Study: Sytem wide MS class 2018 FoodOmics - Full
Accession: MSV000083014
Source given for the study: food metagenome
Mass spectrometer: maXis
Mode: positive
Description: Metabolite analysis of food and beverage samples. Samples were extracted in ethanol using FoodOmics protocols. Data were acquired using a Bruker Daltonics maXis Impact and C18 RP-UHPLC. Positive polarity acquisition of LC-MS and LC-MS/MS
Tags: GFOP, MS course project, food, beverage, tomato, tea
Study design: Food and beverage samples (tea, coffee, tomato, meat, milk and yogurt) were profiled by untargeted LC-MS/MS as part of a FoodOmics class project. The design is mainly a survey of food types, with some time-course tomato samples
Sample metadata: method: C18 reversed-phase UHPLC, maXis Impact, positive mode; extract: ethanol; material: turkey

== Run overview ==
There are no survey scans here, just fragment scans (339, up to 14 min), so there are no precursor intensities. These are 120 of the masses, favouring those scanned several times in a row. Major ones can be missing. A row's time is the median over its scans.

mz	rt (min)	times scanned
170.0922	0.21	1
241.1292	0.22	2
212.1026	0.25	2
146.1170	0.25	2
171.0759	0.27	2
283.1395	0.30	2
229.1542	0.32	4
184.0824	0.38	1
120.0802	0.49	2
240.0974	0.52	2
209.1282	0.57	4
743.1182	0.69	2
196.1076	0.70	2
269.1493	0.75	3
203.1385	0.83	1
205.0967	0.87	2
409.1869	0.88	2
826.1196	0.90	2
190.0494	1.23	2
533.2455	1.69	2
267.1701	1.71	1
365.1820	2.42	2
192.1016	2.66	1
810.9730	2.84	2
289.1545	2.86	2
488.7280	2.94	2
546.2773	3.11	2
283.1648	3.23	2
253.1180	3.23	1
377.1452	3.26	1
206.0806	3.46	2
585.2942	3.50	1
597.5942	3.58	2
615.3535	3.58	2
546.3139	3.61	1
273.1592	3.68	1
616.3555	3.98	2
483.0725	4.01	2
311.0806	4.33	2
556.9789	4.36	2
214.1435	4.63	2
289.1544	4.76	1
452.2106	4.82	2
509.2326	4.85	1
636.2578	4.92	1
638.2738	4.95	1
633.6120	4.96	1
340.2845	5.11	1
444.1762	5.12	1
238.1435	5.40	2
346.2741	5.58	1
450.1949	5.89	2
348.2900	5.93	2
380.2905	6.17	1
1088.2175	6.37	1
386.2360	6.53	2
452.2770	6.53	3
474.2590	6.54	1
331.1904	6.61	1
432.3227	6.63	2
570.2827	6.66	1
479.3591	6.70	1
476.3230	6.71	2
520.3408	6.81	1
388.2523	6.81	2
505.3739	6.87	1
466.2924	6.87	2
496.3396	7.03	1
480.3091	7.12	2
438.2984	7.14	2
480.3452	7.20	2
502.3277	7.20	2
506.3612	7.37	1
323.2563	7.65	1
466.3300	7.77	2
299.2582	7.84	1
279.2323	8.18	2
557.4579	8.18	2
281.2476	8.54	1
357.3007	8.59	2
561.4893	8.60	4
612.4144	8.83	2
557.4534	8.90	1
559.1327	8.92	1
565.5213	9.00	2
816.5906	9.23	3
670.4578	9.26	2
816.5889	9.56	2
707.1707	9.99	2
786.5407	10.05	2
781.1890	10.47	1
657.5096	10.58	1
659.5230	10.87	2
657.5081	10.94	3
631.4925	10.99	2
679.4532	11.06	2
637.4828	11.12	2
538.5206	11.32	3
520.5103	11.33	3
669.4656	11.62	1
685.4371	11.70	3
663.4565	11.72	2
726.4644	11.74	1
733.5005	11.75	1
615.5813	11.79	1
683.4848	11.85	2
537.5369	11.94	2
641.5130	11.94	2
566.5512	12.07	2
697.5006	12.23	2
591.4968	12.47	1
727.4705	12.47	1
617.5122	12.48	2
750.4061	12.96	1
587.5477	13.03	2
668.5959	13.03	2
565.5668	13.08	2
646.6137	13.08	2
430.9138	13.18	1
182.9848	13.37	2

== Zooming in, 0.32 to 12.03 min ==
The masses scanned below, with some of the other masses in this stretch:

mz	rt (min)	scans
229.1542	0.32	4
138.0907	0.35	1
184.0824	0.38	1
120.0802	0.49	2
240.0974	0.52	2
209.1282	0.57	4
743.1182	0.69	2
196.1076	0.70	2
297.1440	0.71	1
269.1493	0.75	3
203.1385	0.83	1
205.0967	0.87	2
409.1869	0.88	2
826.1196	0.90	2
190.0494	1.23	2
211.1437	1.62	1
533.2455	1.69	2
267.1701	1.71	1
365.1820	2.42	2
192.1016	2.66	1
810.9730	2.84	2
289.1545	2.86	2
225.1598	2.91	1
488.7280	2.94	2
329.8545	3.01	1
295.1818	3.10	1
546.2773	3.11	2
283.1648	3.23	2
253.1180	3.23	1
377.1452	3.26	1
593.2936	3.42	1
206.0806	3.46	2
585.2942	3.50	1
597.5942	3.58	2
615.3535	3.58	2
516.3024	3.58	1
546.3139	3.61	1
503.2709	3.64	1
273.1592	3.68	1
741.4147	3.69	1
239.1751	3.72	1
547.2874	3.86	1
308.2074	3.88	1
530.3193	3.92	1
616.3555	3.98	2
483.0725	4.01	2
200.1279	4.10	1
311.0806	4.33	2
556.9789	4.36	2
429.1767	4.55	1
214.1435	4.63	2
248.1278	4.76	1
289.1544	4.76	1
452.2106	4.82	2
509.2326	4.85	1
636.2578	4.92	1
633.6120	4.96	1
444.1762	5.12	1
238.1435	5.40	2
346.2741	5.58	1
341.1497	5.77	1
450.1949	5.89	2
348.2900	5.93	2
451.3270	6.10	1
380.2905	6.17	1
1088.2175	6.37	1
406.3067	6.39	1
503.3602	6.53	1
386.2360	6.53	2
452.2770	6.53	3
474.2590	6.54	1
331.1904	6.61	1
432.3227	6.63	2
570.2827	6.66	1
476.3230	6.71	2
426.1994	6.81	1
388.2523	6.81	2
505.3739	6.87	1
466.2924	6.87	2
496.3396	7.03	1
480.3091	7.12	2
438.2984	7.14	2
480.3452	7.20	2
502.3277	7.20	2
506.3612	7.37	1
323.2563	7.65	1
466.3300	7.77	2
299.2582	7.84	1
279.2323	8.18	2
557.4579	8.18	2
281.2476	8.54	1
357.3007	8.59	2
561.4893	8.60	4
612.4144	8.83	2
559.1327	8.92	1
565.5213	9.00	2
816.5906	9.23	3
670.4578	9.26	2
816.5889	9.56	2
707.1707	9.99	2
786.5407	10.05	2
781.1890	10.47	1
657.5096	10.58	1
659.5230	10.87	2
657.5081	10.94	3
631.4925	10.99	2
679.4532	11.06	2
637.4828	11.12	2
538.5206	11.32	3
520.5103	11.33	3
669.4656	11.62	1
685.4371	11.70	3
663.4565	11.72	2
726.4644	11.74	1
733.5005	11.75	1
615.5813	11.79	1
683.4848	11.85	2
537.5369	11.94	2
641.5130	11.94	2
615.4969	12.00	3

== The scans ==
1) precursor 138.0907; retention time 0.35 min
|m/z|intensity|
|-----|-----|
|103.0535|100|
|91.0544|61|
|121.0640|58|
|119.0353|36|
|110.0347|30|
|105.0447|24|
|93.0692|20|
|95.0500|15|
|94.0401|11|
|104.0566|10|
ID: Tentative: Tyramine (C8H11NO, [M+H]+), NCCc1ccc(O)cc1, or a close isomer. The spectrum does not separate it from m-Tyramine (NCCc1cccc(O)c1).
Peak formulas, by exact mass:
- 91.0544 C7H7+ (loss of CH5NO)
- 93.0692 C7H9+ (loss of CH3NO)
- 95.0500 C6H7O+ (loss of C2H5N)
- 103.0535 C8H7+ (loss of H2O + NH3)
- 121.0640 C8H9O+ (loss of NH3)

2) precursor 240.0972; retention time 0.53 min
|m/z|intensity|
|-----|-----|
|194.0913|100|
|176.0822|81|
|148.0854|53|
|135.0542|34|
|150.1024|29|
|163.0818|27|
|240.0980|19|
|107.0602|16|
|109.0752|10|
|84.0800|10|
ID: Ion C10H14N3O4+, likely [M+H]+ of C10H13N3O4; structure open. Confidence 0.93. Class: Carboxylic acids and derivatives.
Peak formulas, by exact mass:
- 84.0800 C5H10N+ (loss of C5H4N2O4)
- 107.0602 C6H7N2+ (loss of C4H7NO4)
- 109.0752 C6H9N2+ (loss of C4H5NO4)
- 135.0542 C7H7N2O+ (loss of C3H7NO3)
- 150.1024 C8H12N3+ (loss of C2H2O4)
- 176.0822 C9H10N3O+ (loss of CH2O2 + H2O)
- 194.0913 C9H12N3O2+ (loss of CH2O2)
- 240.0980 C10H14N3O4+ precursor

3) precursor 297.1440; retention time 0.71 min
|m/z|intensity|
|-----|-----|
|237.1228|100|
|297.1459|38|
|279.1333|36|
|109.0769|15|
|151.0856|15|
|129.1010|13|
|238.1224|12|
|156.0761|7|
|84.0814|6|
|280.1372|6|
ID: Ion C14H21N2O5+, likely [M+H]+ of C14H20N2O5; structure open. Confidence 0.86.
Peak formulas, by exact mass:
- 84.0814 C5H10N+
- 109.0769 C6H9N2+ (loss of C8H12O5)
- 129.1010 C6H13N2O+ (loss of C8H8O4)
- 151.0856 C8H11N2O+ (loss of C6H10O4)
- 237.1228 C12H17N2O3+ (loss of C2H4O2)
- 279.1333 C14H19N2O4+ (loss of H2O)
- 297.1459 C14H21N2O5+ precursor

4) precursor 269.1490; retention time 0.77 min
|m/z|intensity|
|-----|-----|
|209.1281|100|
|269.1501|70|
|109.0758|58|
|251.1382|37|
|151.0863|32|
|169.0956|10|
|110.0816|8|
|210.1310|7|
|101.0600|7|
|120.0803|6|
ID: Ion C13H21N2O4+, likely [M+H]+ of C13H20N2O4; structure open. Confidence 0.99.
Peak formulas, by exact mass:
- 101.0600 C5H9O2+ (loss of C8H12N2O2)
- 109.0758 C6H9N2+ (loss of C7H12O4)
- 120.0803 C8H10N+ (loss of C5H11NO4)
- 151.0863 C8H11N2O+ (loss of C5H10O3)
- 169.0956 C8H13N2O2+ (loss of C5H8O2)
- 209.1281 C11H17N2O2+ (loss of C2H4O2)
- 251.1382 C13H19N2O3+ (loss of H2O)
- 269.1501 C13H21N2O4+ precursor

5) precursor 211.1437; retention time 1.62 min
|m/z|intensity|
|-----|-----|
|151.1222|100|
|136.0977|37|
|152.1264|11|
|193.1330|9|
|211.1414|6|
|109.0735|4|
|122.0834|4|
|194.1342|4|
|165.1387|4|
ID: Ion C11H19N2O2+, likely [M+H]+ of C11H18N2O2; structure open. Confidence 0.85.
Peak formulas, by exact mass:
- 151.1222 C9H15N2+ (loss of C2H4O2)
- 193.1330 C11H17N2O+ (loss of H2O)
- 211.1414 C11H19N2O2+ precursor

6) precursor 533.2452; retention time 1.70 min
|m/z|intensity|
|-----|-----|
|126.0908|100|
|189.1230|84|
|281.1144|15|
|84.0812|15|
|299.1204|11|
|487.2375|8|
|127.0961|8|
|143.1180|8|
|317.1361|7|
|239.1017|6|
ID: Ion C22H37N4O11+, likely [M+H]+ of C22H36N4O11; structure open. Confidence 0.98. Class: Carboxylic acids and derivatives.
Candidates for C22H36N4O11 [M+H]+, with the chance of each:
- 0.18 CC(=O)NCCCCC(NC(=O)CC(O)(CC(=O)NC(CCCCNC(C)=O)C(=O)O)C(=O)O)C(=O)O (in silico)
- 0.82 none of these
Peak formulas, by exact mass:
- 84.0812 C5H10N+
- 126.0908 C7H12NO+
- 143.1180 C7H15N2O+
- 189.1230 C8H17N2O3+
- 239.1017 C11H15N2O4+
- 281.1144 C13H17N2O5+
- 299.1204 C8H19N4O8+
- 317.1361 C13H21N2O7+
- 487.2375 C21H35N4O9+ (loss of CH2O2)

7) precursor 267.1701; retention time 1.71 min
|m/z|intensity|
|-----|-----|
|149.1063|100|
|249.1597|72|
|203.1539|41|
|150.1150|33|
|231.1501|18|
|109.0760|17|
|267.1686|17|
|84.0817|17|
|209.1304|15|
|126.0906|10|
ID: C14H23N2O3+ fits the precursor's mass; [M+H]+ of C14H22N2O3. Structure not assigned.
Peak formulas, by exact mass:
- 84.0817 C5H10N+ (loss of C9H13NO3)
- 109.0760 C6H9N2+ (loss of C8H14O3)
- 126.0906 C7H12NO+ (loss of C7H11NO2)
- 149.1063 C9H13N2+ (loss of C5H10O3)
- 150.1150 C9H14N2+•
- 203.1539 C13H19N2+ (loss of CH2O2 + H2O)
- 231.1501 C14H19N2O+ (loss of 2 H2O)
- 249.1597 C14H21N2O2+ (loss of H2O)
- 267.1686 C14H23N2O3+ precursor

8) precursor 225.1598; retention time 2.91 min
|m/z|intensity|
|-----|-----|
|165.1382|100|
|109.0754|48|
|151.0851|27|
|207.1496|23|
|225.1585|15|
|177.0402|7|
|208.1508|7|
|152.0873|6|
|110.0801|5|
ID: Ion formula C12H21N2O2+; adduct and structure open. Confidence 1.00. Class: Azoles.
Peak formulas, by exact mass:
- 109.0754 C6H9N2+ (loss of C6H12O2)
- 151.0851 C8H11N2O+ (loss of C4H10O)
- 165.1382 C10H17N2+ (loss of C2H4O2)
- 207.1496 C12H19N2O+ (loss of H2O)
- 225.1585 C12H21N2O2+ precursor

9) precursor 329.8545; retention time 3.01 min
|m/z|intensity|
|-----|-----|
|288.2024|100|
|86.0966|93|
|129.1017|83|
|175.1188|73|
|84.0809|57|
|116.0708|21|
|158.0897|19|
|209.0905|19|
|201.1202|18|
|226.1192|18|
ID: By mass alone: 116.0708 C5H10NO2+, 86.0966 C5H12N+, 84.0809 C5H10N+. Possible markers: 86.0966 (leucine or isoleucine immonium), 84.0809 (lysine or pipecolate immonium). No formula scored well. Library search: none.

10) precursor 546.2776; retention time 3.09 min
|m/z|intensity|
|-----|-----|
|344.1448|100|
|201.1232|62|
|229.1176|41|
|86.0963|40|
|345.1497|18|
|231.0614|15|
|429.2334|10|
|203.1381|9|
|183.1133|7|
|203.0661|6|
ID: Ion C23H40N5O10+, likely [M+H]+ of C23H39N5O10; structure open. Confidence 0.99. Class: Polypeptides.
Peak formulas, by exact mass:
- 86.0963 C5H12N+
- 183.1133 C9H15N2O2+
- 201.1232 C9H17N2O3+
- 203.0661 C7H11N2O5+
- 203.1381 C9H19N2O3+
- 229.1176 C10H17N2O4+
- 231.0614 C8H11N2O6+
- 344.1448 C14H22N3O7+
- 429.2334 C19H33N4O7+ (loss of C4H7NO3)

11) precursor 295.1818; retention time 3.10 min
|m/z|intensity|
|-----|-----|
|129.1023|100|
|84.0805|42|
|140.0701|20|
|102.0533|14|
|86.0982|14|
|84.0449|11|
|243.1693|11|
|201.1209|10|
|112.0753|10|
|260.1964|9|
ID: Ranked ion formulas (unconfirmed): C19H23N2O+, score 0.52. The first would be C19H22N2O as [M+H]+. Assuming C19H23N2O+: assigned product ions: 129.1023 C6H13N2O+, 112.0753 C6H10NO+, 84.0805 C5H10N+, 84.0449 C4H6NO+. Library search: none.

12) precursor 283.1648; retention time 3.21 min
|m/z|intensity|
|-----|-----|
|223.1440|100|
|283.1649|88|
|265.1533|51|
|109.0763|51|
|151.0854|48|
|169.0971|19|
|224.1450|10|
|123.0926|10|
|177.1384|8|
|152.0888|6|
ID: Ion formula probably C14H23N2O4+. Confidence 0.53.
Peak formulas, by exact mass:
- 109.0763 C6H9N2+ (loss of C8H14O4)
- 123.0926 C7H11N2+ (loss of C7H12O4)
- 151.0854 C8H11N2O+ (loss of C6H12O3)
- 169.0971 C8H13N2O2+ (loss of C6H10O2)
- 177.1384 C11H17N2+ (loss of C3H6O4)
- 223.1440 C12H19N2O2+ (loss of C2H4O2)
- 265.1533 C14H21N2O3+ (loss of H2O)
- 283.1649 C14H23N2O4+ precursor

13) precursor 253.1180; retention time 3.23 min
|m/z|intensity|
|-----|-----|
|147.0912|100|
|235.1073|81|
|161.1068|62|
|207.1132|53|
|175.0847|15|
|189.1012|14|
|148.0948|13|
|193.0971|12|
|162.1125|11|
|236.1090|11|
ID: Ion C12H17N2O4+, likely [M+H]+ of C12H16N2O4; structure open. Confidence 0.99. Class: Diazines.
Candidates for C12H16N2O4 [M+H]+, with the chance of each:
- 0.43 3-ethyl-2,5-pyrazinedipropanoic acid, CCc1nc(CCC(=O)O)cnc1CCC(=O)O
- 0.11 Cc1nc(CCC(=O)O)c(C)nc1CCC(=O)O
- 0.03 O=C(O)CCCc1cnc(CCCC(=O)O)cn1 (in silico)
- 0.43 none of these
Peak formulas, by exact mass:
- 147.0912 C9H11N2+ (loss of C3H6O4)
- 161.1068 C10H13N2+ (loss of C2H4O4)
- 189.1012 C11H13N2O+ (loss of CH2O2 + H2O)
- 193.0971 C10H13N2O2+ (loss of C2H4O2)
- 207.1132 C11H15N2O2+ (loss of CH2O2)
- 235.1073 C12H15N2O3+ (loss of H2O)

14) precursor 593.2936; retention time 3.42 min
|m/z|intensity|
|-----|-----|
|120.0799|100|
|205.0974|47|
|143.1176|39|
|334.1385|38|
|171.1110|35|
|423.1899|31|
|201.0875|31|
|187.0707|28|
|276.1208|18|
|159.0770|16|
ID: Ion C27H41N6O9+, likely [M+H]+ of C27H40N6O9; structure open. Confidence 0.99. Class: Polypeptides.
Peak formulas, by exact mass:
- 120.0799 C8H10N+
- 143.1176 C7H15N2O+
- 159.0770 C6H11N2O3+
- 187.0707 C7H11N2O4+
- 205.0974 C11H13N2O2+
- 334.1385 C16H20N3O5+

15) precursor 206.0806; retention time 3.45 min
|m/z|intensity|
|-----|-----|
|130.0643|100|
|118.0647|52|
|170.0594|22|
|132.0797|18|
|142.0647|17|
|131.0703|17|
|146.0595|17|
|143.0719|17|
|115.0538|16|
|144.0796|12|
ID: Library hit: Indolelactic acid; C11H11NO3; [M+H]+; c1cccc2c(CC(O)C(=O)O)c[nH]c12.
Peak formulas, by exact mass:
- 115.0538 C9H7+ (loss of C2H5NO3)
- 118.0647 C8H8N+ (piece *c1c[nH]c2ccccc12)
- 130.0643 C9H8N+ indolylmethyl (quinolinium)
- 132.0797 C9H10N+ (piece *Cc1c[nH]c2ccccc12)
- 142.0647 C10H8N+ (loss of CH2O2 + H2O)
- 143.0719 C10H9N+•
- 144.0796 C10H10N+ (loss of CH2O3)
- 146.0595 C9H8NO+ (loss of C2H4O2)
- 170.0594 C11H8NO+ (loss of 2 H2O)

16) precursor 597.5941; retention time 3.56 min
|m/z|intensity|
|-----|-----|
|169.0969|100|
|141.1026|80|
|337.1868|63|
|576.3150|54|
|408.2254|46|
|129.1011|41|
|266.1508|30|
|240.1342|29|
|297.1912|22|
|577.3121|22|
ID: By mass alone: 141.1026 C7H13N2O+. No formula scored well. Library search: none.

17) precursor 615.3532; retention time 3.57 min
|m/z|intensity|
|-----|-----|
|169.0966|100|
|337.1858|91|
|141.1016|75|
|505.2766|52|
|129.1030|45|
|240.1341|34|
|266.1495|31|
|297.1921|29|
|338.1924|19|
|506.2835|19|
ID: By mass alone: 129.1030 C6H13N2O+. No formula scored well. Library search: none.

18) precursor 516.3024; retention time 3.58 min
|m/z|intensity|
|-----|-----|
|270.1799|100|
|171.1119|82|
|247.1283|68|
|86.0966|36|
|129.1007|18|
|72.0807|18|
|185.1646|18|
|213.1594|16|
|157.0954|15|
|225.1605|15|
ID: Ion C23H42N5O8+, likely [M+H]+ of C23H41N5O8; structure open. A better scan would help confirm this. Confidence 0.91.
Peak formulas, by exact mass:
- 72.0807 C4H10N+
- 86.0966 C5H12N+
- 171.1119 C8H15N2O2+
- 185.1646 C10H21N2O+
- 213.1594 C11H21N2O2+
- 225.1605 C12H21N2O2+
- 247.1283 C10H19N2O5+
- 270.1799 C13H24N3O3+

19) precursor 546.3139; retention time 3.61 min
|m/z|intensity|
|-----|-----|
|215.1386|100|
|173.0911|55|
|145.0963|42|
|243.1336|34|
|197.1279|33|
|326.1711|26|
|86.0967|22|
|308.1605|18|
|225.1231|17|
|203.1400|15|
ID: Ion C24H44N5O9+, likely [M+H]+ of C24H43N5O9; structure open. Confidence 0.97. Class: Carboxylic acids and derivatives.
Peak formulas, by exact mass:
- 86.0967 C5H12N+
- 145.0963 C6H13N2O2+
- 173.0911 C7H13N2O3+
- 197.1279 C10H17N2O2+
- 203.1400 C9H19N2O3+
- 215.1386 C10H19N2O3+
- 225.1231 C11H17N2O3+
- 243.1336 C11H19N2O4+
- 308.1605 C15H22N3O4+
- 326.1711 C15H24N3O5+

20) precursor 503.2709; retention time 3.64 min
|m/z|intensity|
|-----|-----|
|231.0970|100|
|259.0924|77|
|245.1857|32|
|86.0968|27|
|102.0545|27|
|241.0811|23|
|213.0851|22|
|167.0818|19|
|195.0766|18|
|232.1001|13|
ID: Ion C22H39N4O9+, likely [M+H]+ of C22H38N4O9; structure open. Confidence 0.99.
Peak formulas, by exact mass:
- 86.0968 C5H12N+
- 102.0545 C4H8NO2+
- 167.0818 C8H11N2O2+
- 195.0766 C9H11N2O3+
- 213.0851 C9H13N2O4+
- 231.0970 C9H15N2O5+
- 241.0811 C10H13N2O5+
- 245.1857 C12H25N2O3+
- 259.0924 C10H15N2O6+

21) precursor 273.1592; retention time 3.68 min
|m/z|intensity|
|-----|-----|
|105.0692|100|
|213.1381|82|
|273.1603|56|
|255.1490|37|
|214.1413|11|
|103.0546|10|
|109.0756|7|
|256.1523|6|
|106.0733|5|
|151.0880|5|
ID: Ion C16H21N2O2+, likely [M+H]+ of C16H20N2O2; structure open. Confidence 0.99.
Peak formulas, by exact mass:
- 103.0546 C8H7+ (loss of C8H14N2O2)
- 105.0692 C8H9+ (loss of C8H12N2O2)
- 109.0756 C6H9N2+ (loss of C10H12O2)
- 213.1381 C14H17N2+ (loss of C2H4O2)
- 255.1490 C16H19N2O+ (loss of H2O)
- 273.1603 C16H21N2O2+ precursor

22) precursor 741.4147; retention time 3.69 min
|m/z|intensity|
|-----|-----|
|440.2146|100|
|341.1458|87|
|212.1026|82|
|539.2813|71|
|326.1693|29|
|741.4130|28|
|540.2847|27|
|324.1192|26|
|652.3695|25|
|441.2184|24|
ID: No formula scored well. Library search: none.

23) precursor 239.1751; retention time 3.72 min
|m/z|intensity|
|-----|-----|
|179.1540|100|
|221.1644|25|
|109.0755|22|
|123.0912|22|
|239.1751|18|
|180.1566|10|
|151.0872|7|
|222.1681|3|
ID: Ion C13H23N2O2+, likely [M+H]+ of C13H22N2O2; structure open. Confidence 0.84.
Peak formulas, by exact mass:
- 109.0755 C6H9N2+ (loss of C7H14O2)
- 123.0912 C7H11N2+ (loss of C6H12O2)
- 151.0872 C8H11N2O+ (loss of C5H12O)
- 179.1540 C11H19N2+ (loss of C2H4O2)
- 221.1644 C13H21N2O+ (loss of H2O)
- 239.1751 C13H23N2O2+ precursor

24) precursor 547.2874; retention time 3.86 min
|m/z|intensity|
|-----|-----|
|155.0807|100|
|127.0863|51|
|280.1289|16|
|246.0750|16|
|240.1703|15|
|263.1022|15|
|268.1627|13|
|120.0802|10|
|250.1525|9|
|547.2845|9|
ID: Ion C26H39N6O7+, likely [M+H]+ of C26H38N6O7; structure open. Confidence 0.92. Class: Polypeptides.
Candidates for C26H38N6O7 [M+H]+, with the chance of each:
- 0.15 CC(C)CC(NC(=O)C1CCCN1C(=O)CN)C(=O)NC(CC(N)=O)C(=O)NC(Cc1ccccc1)C(=O)O (in silico)
- 0.85 none of these
Peak formulas, by exact mass:
- 120.0802 C8H10N+
- 127.0863 C6H11N2O+
- 155.0807 C7H11N2O2+
- 240.1703 C12H22N3O2+
- 280.1289 C13H18N3O4+
- 547.2845 C26H39N6O7+ precursor

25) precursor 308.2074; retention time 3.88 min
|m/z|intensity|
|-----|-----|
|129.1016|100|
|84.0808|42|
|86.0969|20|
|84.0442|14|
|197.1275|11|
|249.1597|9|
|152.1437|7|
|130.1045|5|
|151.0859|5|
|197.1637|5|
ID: By mass alone: 86.0969 C5H12N+, 84.0808 C5H10N+, 84.0442 C4H6NO+. Possible markers: 86.0969 (leucine or isoleucine immonium), 84.0808 (lysine or pipecolate immonium). No formula scored well. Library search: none.

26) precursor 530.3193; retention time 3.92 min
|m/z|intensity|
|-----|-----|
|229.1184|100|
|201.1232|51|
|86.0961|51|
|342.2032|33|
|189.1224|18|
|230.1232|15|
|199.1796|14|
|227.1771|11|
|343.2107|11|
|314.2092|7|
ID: Ion C24H44N5O8+, likely [M+H]+ of C24H43N5O8; structure open. Confidence 0.94. Class: Polypeptides.
Peak formulas, by exact mass:
- 86.0961 C5H12N+
- 189.1224 C8H17N2O3+
- 199.1796 C11H23N2O+
- 201.1232 C9H17N2O3+
- 229.1184 C10H17N2O4+
- 343.2107 C18H31O6+ (loss of C6H13N5O2)

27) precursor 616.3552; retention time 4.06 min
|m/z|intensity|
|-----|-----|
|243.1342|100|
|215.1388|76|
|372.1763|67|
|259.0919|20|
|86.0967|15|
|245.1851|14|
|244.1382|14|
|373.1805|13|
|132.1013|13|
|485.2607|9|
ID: Ion C28H50N5O10+, likely [M+H]+ of C28H49N5O10; structure open. Confidence 0.92.
Peak formulas, by exact mass:
- 86.0967 C5H12N+
- 132.1013 C6H14NO2+
- 215.1388 C10H19N2O3+
- 243.1342 C11H19N2O4+
- 245.1851 C12H25N2O3+
- 259.0919 C10H15N2O6+
- 372.1763 C16H26N3O7+

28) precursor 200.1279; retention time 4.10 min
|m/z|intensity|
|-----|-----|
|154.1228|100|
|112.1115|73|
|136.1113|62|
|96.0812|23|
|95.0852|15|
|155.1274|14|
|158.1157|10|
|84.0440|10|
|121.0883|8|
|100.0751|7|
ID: Ion C10H18NO3+, likely [M+H]+ of C10H17NO3; structure open. Confidence 0.74. Class: Carboxylic acids and derivatives.
Candidates for C10H17NO3 [M+H]+, with the chance of each:
- 0.45 3-methyl-2-[[(Z)-4-oxopent-2-en-2-yl]amino]butanoic acid, CC(=O)C=C(C)NC(C(=O)O)C(C)C
- 0.55 none of these
Peak formulas, by exact mass:
- 84.0440 C4H6NO+ (loss of C6H12O2)
- 95.0852 C7H11+ (loss of C3H7NO3)
- 96.0812 C6H10N+ (loss of C4H8O3)
- 100.0751 C5H10NO+ (loss of C5H8O2)
- 112.1115 C7H14N+ (loss of C3H4O3)
- 136.1113 C9H14N+ (loss of CH2O2 + H2O)
- 154.1228 C9H16NO+ (loss of CH2O2)

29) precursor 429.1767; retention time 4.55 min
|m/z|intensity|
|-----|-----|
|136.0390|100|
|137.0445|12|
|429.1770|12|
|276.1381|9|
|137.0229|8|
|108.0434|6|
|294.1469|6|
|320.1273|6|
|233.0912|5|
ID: Ranked ion formulas (unconfirmed): C21H25N4O6+, score 0.30. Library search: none.

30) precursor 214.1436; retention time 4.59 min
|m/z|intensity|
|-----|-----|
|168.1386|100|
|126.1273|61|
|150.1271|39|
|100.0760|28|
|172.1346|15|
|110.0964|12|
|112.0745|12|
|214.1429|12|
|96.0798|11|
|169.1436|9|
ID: Ion C11H20NO3+, likely [M+H]+ of C11H19NO3; structure open. Confidence 0.97. Class: Carboxylic acids and derivatives.
Candidates for C11H19NO3 [M+H]+, with the chance of each:
- 0.15 4-methyl-2-[[(Z)-4-oxopent-2-en-2-yl]amino]pentanoic acid, CC(=O)C=C(C)NC(CC(C)C)C(=O)O
- 0.09 CCC(C)C(NC(C)=CC(C)=O)C(=O)O (in silico)
- 0.76 none of these
Peak formulas, by exact mass:
- 96.0798 C6H10N+ (loss of C5H10O3)
- 100.0760 C5H10NO+ (loss of C6H10O2)
- 110.0964 C7H12N+ (loss of C4H8O3)
- 112.0745 C6H10NO+ (loss of C5H10O2)
- 126.1273 C8H16N+ (loss of C3H4O3)
- 150.1271 C10H16N+ (loss of CH2O2 + H2O)
- 168.1386 C10H18NO+ (loss of CH2O2)
- 214.1429 C11H20NO3+ precursor

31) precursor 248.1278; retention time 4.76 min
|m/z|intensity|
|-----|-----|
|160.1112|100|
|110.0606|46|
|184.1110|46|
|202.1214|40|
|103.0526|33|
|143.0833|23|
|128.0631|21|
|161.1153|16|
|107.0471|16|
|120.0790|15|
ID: Ion C14H18NO3+, likely [M+H]+ of C14H17NO3; structure open. Confidence 0.94. Class: Carboxylic acids and derivatives.
Candidates for C14H17NO3 [M+H]+, with the chance of each:
- 0.44 2-(4-oxopent-2-en-2-ylamino)-3-phenylpropanoic acid, CC(=O)C=C(C)NC(Cc1ccccc1)C(=O)O
- 0.56 none of these
Peak formulas, by exact mass:
- 110.0606 C6H8NO+ (loss of C8H10O2)
- 160.1112 C11H14N+ (loss of C3H4O3)
- 184.1110 C13H14N+ (loss of CH2O2 + H2O)
- 202.1214 C13H16NO+ (loss of CH2O2)

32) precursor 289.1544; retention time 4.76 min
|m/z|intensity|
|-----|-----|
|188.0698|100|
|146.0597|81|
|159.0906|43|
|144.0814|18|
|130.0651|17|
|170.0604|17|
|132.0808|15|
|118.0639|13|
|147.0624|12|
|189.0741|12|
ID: Ion C16H21N2O3+, likely [M+H]+ of C16H20N2O3; structure open. Confidence 1.00. Class: Carboxylic acids and derivatives.
Candidates for C16H20N2O3 [M+H]+, with the chance of each:
- 0.27 Trp-C5:0, CCCCC(=O)NC(Cc1c[nH]c2ccccc12)C(=O)O
- 0.73 none of these
Peak formulas, by exact mass:
- 118.0639 C8H8N+ (loss of C8H13NO3)
- 130.0651 C9H8N+ (loss of C7H13NO3)
- 132.0808 C9H10N+ (loss of C7H11NO3)
- 144.0814 C10H10N+ (loss of C6H11NO3)
- 146.0597 C9H8NO+ (loss of C7H13NO2)
- 159.0906 C10H11N2+ (loss of C6H10O3)
- 170.0604 C11H8NO+ (loss of C5H13NO2)
- 188.0698 C11H10NO2+ (loss of C5H11NO)

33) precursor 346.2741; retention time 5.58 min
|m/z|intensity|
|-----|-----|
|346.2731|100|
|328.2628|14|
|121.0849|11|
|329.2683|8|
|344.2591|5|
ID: Ion formula C22H36NO2+; adduct and structure open. Confidence 0.95.
Candidates for C22H35NO2 [M+H]+, with the chance of each:
- 0.07 1-[6-[(Z)-6-hydroxyhex-1-enyl]-2-pyridinyl]undec-1-en-3-ol, CCCCCCCCC(O)C=Cc1cccc(C=CCCCCO)n1
- 0.04 CC1C2CCC3(C1O)C1CC4C5(C)CCCC4(C1N(CCO)C5)C3C2
- 0.89 none of these
Peak formulas, by exact mass:
- 328.2628 C22H34NO+ (loss of H2O)
- 329.2683 C22H35NO+•
- 346.2731 C22H36NO2+ precursor

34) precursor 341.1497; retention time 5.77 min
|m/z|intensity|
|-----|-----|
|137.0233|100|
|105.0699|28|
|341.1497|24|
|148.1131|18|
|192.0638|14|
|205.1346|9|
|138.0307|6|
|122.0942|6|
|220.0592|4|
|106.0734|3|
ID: Ion C19H21N2O4+, likely [M+H]+ of C19H20N2O4; structure open. Confidence 0.95.
Peak formulas, by exact mass:
- 105.0699 C8H9+
- 137.0233 C7H5O3+
- 148.1131 C10H14N+ (loss of C9H7NO4)
- 192.0638 C10H10NO3+ (loss of C9H11NO)
- 205.1346 C12H17N2O+ (loss of C7H4O3)
- 341.1497 C19H21N2O4+ precursor

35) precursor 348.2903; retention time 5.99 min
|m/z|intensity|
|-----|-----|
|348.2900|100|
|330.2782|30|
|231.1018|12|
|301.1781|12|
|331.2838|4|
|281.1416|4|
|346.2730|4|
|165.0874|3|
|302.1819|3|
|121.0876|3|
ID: Ion formula probably C22H38NO2+.

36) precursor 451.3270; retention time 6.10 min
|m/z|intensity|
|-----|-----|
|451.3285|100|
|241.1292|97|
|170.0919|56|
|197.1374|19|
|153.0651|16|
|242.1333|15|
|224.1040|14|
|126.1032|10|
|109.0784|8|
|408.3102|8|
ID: Ion C24H43N4O4+, likely [M+H]+ of C24H42N4O4; structure open. Confidence 0.95.
Candidates for C24H42N4O4 [M+H]+, with the chance of each:
- 0.22 CCCCCCCCCCCCCC(=O)NCCC(=O)NC(Cc1cncn1C)C(=O)O (in silico)
- 0.78 none of these
Peak formulas, by exact mass:
- 126.1032 C6H12N3+
- 153.0651 C7H9N2O2+
- 170.0919 C7H12N3O2+
- 241.1292 C10H17N4O3+
- 451.3285 C24H43N4O4+ precursor

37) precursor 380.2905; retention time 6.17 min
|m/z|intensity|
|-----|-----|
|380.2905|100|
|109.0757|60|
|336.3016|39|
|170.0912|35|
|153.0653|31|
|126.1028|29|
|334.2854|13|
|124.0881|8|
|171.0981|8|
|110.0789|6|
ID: Ion C21H38N3O3+, likely [M+H]+ of C21H37N3O3; structure open. Confidence 0.99. Class: Carboxylic acids and derivatives.
Candidates for C21H37N3O3 [M+H]+, with the chance of each:
- 0.22 CCCCCCCCCCCCCC(=O)NC(Cc1cncn1C)C(=O)O (in silico)
- 0.78 none of these
Peak formulas, by exact mass:
- 109.0757 C6H9N2+
- 126.1028 C6H12N3+
- 153.0653 C7H9N2O2+
- 170.0912 C7H12N3O2+
- 334.2854 C20H36N3O+ (loss of CH2O2)
- 336.3016 C20H38N3O+ (loss of CO2)
- 380.2905 C21H38N3O3+ precursor

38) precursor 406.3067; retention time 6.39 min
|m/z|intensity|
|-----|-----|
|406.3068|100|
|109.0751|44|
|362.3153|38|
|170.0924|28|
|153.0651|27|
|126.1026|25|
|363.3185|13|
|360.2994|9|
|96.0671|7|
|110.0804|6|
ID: Ion C23H40N3O3+, likely [M+H]+ of C23H39N3O3; structure open. Confidence 0.97.
Peak formulas, by exact mass:
- 109.0751 C6H9N2+
- 126.1026 C6H12N3+
- 153.0651 C7H9N2O2+
- 170.0924 C7H12N3O2+
- 360.2994 C22H38N3O+ (loss of CH2O2)
- 362.3153 C22H40N3O+ (loss of CO2)
- 406.3068 C23H40N3O3+ precursor

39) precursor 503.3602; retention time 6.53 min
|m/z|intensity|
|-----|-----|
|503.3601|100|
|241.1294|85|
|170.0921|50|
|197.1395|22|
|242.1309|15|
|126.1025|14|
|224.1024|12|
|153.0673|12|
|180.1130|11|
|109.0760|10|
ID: Ion C28H47N4O4+, likely [M+H]+ of C28H46N4O4; structure open. Confidence 0.94.
Candidates for C28H46N4O4 [M+H]+, with the chance of each:
- 0.22 CCCCCC=CCC=CCCCCCCCC(=O)NCCC(=O)NC(Cc1cncn1C)C(=O)O (in silico)
- 0.78 none of these
Peak formulas, by exact mass:
- 109.0760 C6H9N2+
- 126.1025 C6H12N3+
- 170.0921 C7H12N3O2+
- 180.1130 C9H14N3O+
- 197.1395 C9H17N4O+
- 224.1024 C10H14N3O3+
- 241.1294 C10H17N4O3+
- 503.3601 C28H47N4O4+ precursor

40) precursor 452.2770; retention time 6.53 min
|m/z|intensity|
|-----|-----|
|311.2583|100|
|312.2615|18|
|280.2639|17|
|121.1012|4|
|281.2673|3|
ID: Level 3: LPE 16:1 | C21H42NO7P | [M+H]+.
Peak formulas, by exact mass:
- 121.1012 C9H13+
- 280.2639 C18H34NO+ (loss of C3H9O6P)
- 311.2583 C19H35O3+ (loss of C2H8NO4P)

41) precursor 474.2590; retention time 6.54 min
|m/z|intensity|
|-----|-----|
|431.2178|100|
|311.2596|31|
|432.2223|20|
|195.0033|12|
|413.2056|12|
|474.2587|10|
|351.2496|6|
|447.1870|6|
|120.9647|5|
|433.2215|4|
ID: Elutes with scan 40, and the two masses fit one molecule, C21H42NO7P, as [M+H]+ there and [M+Na]+ here. Tentatively the lipid LPE 16:1 (C21H42NO7P, [M+Na]+). Confidence 0.52.
Peak formulas, by exact mass:
- 195.0033 C3H9NaO6P+
- 311.2596 C19H35O3+ (loss of C2H7NNaO4P)
- 351.2496 C19H36NaO4+ (loss of C2H6NO3P)
- 413.2056 C19H35NaO6P+ (loss of C2H7NO)
- 431.2178 C19H37NaO7P+ (loss of C2H5N)
- 474.2587 C21H42NNaO7P+ precursor

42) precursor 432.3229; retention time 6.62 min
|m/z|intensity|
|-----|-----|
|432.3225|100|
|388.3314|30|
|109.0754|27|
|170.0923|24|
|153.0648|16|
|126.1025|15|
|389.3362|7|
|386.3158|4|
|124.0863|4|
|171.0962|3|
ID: Ion C25H42N3O3+, likely [M+H]+ of C25H41N3O3; structure open. Confidence 0.98. Class: Carboxylic acids and derivatives.
Peak formulas, by exact mass:
- 109.0754 C6H9N2+
- 124.0863 C6H10N3+
- 126.1025 C6H12N3+
- 153.0648 C7H9N2O2+
- 170.0923 C7H12N3O2+
- 386.3158 C24H40N3O+ (loss of CH2O2)
- 388.3314 C24H42N3O+ (loss of CO2)
- 432.3225 C25H42N3O3+ precursor

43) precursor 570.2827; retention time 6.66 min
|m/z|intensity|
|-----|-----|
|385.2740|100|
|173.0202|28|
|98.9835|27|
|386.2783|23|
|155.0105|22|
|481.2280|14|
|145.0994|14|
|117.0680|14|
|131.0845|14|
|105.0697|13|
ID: Level 3: C28H44NO9P | [M+H]+ | LPS 22:6 or isomer.
Peak formulas, by exact mass:
- 98.9835 H4O4P+
- 105.0697 C8H9+
- 131.0845 C10H11+
- 155.0105 C3H8O5P+
- 173.0202 C3H10O6P+
- 385.2740 C25H37O3+ (loss of C3H8NO6P)

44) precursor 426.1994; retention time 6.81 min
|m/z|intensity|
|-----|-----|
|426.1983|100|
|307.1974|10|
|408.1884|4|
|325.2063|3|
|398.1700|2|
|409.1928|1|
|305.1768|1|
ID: Neutral losses: H2O to 408.1884. Ranked ion formulas (unconfirmed): C24H26F2N3O2+, score 0.23. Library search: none.

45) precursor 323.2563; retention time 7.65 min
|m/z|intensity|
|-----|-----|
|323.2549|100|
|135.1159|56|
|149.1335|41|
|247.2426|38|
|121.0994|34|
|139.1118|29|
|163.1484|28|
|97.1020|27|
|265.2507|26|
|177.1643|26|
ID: Ion formula probably C18H36NaO3+. Confidence 0.75.
Peak formulas, by exact mass:
- 97.1020 C7H13+
- 135.1159 C10H15+
- 139.1118 C9H15O+
- 149.1335 C11H17+
- 163.1484 C12H19+
- 177.1643 C13H21+
- 247.2426 C18H31+
- 323.2549 C18H36NaO3+ precursor

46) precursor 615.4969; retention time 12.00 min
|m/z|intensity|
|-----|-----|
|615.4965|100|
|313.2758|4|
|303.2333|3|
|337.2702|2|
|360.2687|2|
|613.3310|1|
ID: Ion formula probably C37H68NaO5+. A better scan would help confirm this.

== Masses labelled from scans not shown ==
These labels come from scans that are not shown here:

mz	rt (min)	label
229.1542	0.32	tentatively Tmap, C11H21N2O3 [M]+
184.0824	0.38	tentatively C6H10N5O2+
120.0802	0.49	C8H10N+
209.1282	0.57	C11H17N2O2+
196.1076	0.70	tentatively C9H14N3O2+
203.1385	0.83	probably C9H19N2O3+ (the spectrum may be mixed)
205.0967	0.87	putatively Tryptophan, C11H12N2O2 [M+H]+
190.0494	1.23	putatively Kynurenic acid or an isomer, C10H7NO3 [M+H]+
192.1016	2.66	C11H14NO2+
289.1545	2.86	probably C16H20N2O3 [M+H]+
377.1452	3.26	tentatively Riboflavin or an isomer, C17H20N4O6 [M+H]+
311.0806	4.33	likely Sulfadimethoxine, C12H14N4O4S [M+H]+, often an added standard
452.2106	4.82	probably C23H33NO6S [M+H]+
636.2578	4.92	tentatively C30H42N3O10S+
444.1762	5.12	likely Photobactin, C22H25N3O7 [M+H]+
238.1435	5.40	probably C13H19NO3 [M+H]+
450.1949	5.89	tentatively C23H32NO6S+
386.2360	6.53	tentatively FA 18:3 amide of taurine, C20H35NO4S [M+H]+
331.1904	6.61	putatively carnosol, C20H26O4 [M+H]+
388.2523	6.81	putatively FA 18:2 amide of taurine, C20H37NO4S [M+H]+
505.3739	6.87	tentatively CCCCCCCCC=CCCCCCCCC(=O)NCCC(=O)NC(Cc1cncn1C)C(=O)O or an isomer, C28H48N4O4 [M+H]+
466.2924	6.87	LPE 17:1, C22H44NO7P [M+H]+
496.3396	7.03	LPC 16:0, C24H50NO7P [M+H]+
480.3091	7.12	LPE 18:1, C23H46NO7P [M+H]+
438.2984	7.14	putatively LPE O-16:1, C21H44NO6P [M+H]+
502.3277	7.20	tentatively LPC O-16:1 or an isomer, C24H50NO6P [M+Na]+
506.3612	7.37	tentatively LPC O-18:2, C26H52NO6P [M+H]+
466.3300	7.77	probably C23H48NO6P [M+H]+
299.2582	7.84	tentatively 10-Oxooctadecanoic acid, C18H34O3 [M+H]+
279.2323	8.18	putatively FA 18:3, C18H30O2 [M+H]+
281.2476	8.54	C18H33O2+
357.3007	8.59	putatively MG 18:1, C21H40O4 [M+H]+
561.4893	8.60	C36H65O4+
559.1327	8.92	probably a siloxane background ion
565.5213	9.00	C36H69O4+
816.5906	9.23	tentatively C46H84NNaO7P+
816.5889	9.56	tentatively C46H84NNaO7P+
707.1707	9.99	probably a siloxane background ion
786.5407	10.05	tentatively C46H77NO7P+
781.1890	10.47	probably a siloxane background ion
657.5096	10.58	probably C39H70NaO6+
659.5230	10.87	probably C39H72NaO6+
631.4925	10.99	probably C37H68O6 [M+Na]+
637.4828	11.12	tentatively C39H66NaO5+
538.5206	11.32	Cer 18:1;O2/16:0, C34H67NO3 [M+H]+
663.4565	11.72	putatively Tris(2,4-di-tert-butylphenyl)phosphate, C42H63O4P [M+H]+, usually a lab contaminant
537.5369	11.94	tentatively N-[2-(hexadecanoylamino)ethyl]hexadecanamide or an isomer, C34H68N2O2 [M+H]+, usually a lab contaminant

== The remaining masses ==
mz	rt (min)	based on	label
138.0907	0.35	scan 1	tentatively Tyramine or an isomer, C8H11NO [M+H]+
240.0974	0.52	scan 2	probably C10H13N3O4 [M+H]+
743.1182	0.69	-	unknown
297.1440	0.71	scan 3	probably C14H20N2O5 [M+H]+
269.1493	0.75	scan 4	probably C13H20N2O4 [M+H]+
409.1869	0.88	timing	probably [2M+H]+ of the molecule that gives 205.0967 (putatively Tryptophan)
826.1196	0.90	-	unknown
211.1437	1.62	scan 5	probably C11H18N2O2 [M+H]+
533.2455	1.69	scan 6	probably C22H36N4O11 [M+H]+
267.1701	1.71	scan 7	probably C14H22N2O3 [M+H]+
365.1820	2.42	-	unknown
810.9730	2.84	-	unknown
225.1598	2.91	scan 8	C12H21N2O2+
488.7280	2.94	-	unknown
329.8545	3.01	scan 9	unknown
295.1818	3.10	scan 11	unknown
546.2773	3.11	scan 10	probably C23H39N5O10 [M+H]+
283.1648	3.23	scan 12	tentatively C14H23N2O4+
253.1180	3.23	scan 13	probably C12H16N2O4 [M+H]+
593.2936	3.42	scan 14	probably C27H40N6O9 [M+H]+
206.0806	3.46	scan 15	putatively Indolelactic acid, C11H11NO3 [M+H]+
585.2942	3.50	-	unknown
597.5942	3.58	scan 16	unknown
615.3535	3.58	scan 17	unknown
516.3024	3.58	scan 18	probably C23H41N5O8 [M+H]+
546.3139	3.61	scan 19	probably C24H43N5O9 [M+H]+
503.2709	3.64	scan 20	probably C22H38N4O9 [M+H]+
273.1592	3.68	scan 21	probably C16H20N2O2 [M+H]+
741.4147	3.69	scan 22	unknown
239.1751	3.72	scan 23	probably C13H22N2O2 [M+H]+
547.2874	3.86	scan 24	probably C26H38N6O7 [M+H]+
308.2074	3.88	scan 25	unknown
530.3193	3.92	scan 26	probably C24H43N5O8 [M+H]+
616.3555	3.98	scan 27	probably C28H49N5O10 [M+H]+
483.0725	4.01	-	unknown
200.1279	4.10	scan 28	probably C10H17NO3 [M+H]+
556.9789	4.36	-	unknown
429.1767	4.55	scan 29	unknown
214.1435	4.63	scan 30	probably C11H19NO3 [M+H]+
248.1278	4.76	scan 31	probably C14H17NO3 [M+H]+
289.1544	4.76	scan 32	probably C16H20N2O3 [M+H]+
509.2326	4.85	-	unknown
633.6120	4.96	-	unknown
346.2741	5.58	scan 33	C22H36NO2+
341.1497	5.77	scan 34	probably C19H20N2O4 [M+H]+
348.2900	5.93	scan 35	tentatively C22H38NO2+
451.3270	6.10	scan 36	probably C24H42N4O4 [M+H]+
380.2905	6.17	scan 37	probably C21H37N3O3 [M+H]+
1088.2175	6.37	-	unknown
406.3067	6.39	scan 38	probably C23H39N3O3 [M+H]+
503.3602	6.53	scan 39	probably C28H46N4O4 [M+H]+
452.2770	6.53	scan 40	LPE 16:1, C21H42NO7P [M+H]+
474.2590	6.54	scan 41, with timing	probably [M+Na]+ of the molecule that gives 452.2770 (LPE 16:1)
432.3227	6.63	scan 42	probably C25H41N3O3 [M+H]+
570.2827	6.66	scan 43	tentatively LPS 22:6 or an isomer, C28H44NO9P [M+H]+
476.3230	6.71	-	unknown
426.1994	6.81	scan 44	unknown
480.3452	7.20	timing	probably [M+H]+ of the molecule that gives 502.3277 (tentatively LPC O-16:1 or an isomer)
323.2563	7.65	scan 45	tentatively C18H36NaO3+
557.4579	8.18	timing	probably [2M+H]+ of the molecule that gives 279.2323 (putatively FA 18:3)
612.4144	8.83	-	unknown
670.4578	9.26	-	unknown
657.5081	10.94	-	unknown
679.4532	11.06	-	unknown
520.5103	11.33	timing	probably [M+H-H2O]+ of the molecule that gives 538.5206 (Cer 18:1;O2/16:0)
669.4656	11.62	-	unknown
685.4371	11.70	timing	probably [M+Na]+ of the molecule that gives 663.4565 (putatively Tris(2,4-di-tert-butylphenyl)phosphate), usually a lab contaminant
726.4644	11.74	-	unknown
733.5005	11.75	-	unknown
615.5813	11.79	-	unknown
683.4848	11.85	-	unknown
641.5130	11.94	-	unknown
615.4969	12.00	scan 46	tentatively C37H68NaO5+

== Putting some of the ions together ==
- At 0.87 min, 2 masses probably come from one molecule, putatively Tryptophan (C11H12N2O2): 205.0967 [M+H]+ and 409.1869 [2M+H]+.
- At 6.53 min, 2 masses probably come from one molecule, LPE 16:1 (C21H42NO7P): 452.2770 [M+H]+ and 474.2590 [M+Na]+.
- At 7.20 min, 2 masses probably come from one molecule, tentatively LPC O-16:1 or an isomer (C24H50NO6P): 502.3277 [M+Na]+ and 480.3452 [M+H]+.
- At 8.18 min, 2 masses probably come from one molecule, putatively FA 18:3 (C18H30O2): 279.2323 [M+H]+ and 557.4579 [2M+H]+.
- At 11.32 min, 2 masses probably come from one molecule, Cer 18:1;O2/16:0 (C34H67NO3): 538.5206 [M+H]+ and 520.5103 [M+H-H2O]+.
- At 11.72 min, 2 masses probably come from one molecule, putatively Tris(2,4-di-tert-butylphenyl)phosphate (C42H63O4P), usually a lab contaminant: 663.4565 [M+H]+ and 685.4371 [M+Na]+.